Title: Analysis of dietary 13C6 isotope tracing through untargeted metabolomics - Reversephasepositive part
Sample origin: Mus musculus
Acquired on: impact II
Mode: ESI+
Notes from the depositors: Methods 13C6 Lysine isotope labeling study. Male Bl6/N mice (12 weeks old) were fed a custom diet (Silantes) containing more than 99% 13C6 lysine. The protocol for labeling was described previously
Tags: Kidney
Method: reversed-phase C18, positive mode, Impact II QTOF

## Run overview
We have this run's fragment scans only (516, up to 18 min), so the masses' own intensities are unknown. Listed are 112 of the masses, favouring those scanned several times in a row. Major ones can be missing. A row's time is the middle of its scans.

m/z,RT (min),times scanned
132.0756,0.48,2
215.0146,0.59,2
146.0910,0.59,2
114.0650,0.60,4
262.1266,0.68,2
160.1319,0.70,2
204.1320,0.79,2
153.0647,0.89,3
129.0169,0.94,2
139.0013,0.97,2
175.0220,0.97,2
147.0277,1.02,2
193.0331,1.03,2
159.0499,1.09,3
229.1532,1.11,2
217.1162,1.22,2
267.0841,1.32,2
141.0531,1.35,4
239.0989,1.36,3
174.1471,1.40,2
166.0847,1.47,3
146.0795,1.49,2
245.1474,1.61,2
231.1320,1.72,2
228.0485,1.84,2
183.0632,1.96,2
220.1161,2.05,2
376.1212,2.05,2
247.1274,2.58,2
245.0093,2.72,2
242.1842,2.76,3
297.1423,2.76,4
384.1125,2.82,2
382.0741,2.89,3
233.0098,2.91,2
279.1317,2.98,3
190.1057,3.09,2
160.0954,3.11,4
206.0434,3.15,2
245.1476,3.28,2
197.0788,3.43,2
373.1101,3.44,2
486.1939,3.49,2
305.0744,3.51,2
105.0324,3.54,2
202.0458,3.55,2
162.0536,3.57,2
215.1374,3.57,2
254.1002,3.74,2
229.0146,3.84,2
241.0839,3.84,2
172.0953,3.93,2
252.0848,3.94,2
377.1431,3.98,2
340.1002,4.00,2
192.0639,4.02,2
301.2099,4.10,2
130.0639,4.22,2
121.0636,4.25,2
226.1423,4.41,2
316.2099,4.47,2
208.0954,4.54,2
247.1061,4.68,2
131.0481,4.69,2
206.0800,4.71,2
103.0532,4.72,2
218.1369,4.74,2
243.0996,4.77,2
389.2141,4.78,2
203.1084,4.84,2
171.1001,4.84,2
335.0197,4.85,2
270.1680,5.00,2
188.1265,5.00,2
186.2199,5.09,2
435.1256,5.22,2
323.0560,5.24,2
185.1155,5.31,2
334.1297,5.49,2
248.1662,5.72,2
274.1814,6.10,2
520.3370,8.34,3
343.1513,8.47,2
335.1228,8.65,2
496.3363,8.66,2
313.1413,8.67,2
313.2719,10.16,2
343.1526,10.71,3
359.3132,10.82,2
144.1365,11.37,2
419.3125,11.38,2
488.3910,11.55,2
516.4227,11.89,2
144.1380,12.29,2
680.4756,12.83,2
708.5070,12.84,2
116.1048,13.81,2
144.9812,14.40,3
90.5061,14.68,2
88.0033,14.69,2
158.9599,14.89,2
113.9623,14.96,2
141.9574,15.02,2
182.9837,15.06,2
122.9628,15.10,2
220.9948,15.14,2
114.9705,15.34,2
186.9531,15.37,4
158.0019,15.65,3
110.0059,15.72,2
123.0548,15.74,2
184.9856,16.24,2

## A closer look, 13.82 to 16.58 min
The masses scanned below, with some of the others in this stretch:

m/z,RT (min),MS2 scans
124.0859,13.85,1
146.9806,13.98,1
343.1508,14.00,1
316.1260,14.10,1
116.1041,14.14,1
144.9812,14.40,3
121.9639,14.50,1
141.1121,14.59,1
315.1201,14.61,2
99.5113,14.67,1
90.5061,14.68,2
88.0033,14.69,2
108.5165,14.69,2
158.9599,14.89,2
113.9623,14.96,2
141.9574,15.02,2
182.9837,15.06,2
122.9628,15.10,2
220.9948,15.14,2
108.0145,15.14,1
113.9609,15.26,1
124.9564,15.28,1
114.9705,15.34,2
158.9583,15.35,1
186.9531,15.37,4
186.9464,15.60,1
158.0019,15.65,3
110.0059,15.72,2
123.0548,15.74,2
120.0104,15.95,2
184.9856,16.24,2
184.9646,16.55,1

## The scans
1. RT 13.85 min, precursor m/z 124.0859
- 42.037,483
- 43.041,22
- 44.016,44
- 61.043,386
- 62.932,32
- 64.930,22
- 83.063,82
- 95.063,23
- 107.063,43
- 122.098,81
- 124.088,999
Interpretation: Likely formula C6H9N3 ([M+H]+, ion C6H10N3+).

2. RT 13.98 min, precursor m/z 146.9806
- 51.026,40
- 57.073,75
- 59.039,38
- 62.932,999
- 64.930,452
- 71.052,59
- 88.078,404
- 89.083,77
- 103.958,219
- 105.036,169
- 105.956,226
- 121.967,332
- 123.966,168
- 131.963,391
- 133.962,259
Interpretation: Likely inorganic or metal-containing ion. Estimated probability 0.80.

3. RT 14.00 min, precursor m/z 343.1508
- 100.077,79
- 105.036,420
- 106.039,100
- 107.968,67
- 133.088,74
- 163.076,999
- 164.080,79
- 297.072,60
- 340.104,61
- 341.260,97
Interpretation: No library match. No formula scored well. Low-mass fragments fit 133.088 C6H13O3+, 100.077 C5H10NO+.

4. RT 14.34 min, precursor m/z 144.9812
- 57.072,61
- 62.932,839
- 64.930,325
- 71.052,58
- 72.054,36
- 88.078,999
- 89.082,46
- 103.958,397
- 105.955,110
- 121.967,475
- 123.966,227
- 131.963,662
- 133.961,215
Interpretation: Likely inorganic or metal-containing ion. Estimated probability 0.80.

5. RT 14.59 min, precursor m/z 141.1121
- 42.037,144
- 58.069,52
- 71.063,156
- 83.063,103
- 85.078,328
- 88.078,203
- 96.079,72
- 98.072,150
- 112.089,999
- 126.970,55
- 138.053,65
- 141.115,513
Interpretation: Ion formula C6H13N4+; adduct and structure open. A better scan would help confirm this. Some main peaks are unassigned, so the spectrum may be mixed.

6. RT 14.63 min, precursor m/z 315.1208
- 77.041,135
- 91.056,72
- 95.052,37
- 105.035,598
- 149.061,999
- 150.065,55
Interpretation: [M+H]+ of C18H18O5; probably Diethylene glycol dibenzoate, O=C(OCCOCCOC(=O)c1ccccc1)c1ccccc1 or a near isomer. Estimated probability 0.87.
Fragment ions:
m/z 105.035 C7H5O+
m/z 149.061 C9H9O2+
Chance of each structure for C18H18O5 [M+H]+:
Diethylene glycol dibenzoate, O=C(OCCOCCOC(=O)c1ccccc1)c1ccccc1, p=0.41
none of these, p=0.59

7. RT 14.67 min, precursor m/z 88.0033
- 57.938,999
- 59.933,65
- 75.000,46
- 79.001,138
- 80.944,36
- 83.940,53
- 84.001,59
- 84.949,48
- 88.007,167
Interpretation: Likely inorganic or metal-containing ion. Estimated probability 0.80.

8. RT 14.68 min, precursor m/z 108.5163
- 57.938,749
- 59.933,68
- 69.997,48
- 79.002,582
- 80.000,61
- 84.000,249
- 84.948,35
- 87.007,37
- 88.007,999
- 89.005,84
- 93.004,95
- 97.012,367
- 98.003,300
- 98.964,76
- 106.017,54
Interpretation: Likely inorganic or metal-containing ion. A better scan would help confirm this. Estimated probability 0.66.

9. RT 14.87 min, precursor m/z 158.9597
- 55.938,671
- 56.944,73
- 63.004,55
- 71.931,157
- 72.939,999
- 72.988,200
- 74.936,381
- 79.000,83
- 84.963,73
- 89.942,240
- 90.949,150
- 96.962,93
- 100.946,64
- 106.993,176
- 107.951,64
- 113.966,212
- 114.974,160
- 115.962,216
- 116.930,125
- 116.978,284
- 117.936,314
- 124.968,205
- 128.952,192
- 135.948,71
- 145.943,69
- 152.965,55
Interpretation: Likely inorganic or metal-containing ion. Estimated probability 0.80.

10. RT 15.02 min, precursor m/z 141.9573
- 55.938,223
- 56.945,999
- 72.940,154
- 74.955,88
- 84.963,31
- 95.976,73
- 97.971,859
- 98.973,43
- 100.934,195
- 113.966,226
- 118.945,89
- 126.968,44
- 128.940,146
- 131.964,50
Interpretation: Likely inorganic or metal-containing ion. Estimated probability 0.80.

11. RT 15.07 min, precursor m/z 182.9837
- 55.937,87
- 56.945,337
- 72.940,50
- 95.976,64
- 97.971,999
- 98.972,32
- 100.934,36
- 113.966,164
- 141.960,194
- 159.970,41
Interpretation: Likely iron adduct ion: FeC5H7N2O2+. Estimated probability 0.81.

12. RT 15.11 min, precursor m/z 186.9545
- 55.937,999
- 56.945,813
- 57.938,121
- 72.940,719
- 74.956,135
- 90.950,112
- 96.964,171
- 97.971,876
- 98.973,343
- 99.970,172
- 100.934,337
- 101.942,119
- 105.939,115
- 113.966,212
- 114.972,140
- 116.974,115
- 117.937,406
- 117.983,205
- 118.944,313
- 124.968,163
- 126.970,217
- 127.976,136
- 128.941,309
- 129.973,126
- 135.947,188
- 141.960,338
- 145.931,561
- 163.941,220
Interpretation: Likely inorganic or metal-containing ion. Estimated probability 0.80.

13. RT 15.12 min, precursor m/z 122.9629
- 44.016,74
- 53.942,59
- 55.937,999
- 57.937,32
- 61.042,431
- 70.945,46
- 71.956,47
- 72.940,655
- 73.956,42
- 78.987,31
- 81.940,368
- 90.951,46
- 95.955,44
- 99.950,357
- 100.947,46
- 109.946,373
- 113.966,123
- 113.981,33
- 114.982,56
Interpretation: Likely inorganic or metal-containing ion. Estimated probability 0.80.

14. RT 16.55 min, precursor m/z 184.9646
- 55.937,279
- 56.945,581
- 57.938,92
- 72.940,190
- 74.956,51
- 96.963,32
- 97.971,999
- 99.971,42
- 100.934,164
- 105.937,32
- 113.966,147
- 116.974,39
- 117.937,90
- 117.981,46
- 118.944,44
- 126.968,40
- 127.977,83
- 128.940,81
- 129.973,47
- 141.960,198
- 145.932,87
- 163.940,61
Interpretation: Likely inorganic or metal-containing ion. Estimated probability 0.80.

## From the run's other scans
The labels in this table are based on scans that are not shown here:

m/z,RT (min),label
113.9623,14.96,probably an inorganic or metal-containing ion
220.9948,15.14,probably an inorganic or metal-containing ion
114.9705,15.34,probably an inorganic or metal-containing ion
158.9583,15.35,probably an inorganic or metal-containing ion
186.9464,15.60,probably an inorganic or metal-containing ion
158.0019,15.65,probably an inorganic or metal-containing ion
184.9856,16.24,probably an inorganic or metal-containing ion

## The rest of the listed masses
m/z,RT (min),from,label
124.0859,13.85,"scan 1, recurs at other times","probably C6H9N3 [M+H]+ (perhaps background, or a peak's tail)"
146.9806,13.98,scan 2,probably an inorganic or metal-containing ion
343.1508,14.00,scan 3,unknown
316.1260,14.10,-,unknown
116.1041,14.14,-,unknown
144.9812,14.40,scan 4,probably an inorganic or metal-containing ion
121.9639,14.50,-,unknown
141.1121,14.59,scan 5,probably C6H13N4+ (the spectrum may be mixed)
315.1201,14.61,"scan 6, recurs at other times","likely Diethylene glycol dibenzoate or an isomer, C18H18O5 [M+H]+, usually a lab contaminant (perhaps background, or a peak's tail)"
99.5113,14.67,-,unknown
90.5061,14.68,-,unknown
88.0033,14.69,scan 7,probably an inorganic or metal-containing ion
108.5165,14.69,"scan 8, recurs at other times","probably an inorganic or metal-containing ion (perhaps background, or a peak's tail)"
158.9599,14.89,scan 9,probably an inorganic or metal-containing ion
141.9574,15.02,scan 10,probably an inorganic or metal-containing ion
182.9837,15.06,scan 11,probably an iron adduct ion
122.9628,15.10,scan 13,probably an inorganic or metal-containing ion
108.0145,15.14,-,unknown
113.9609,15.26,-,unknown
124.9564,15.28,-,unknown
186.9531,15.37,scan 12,probably an inorganic or metal-containing ion
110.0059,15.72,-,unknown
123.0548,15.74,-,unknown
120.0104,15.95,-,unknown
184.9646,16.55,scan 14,probably an inorganic or metal-containing ion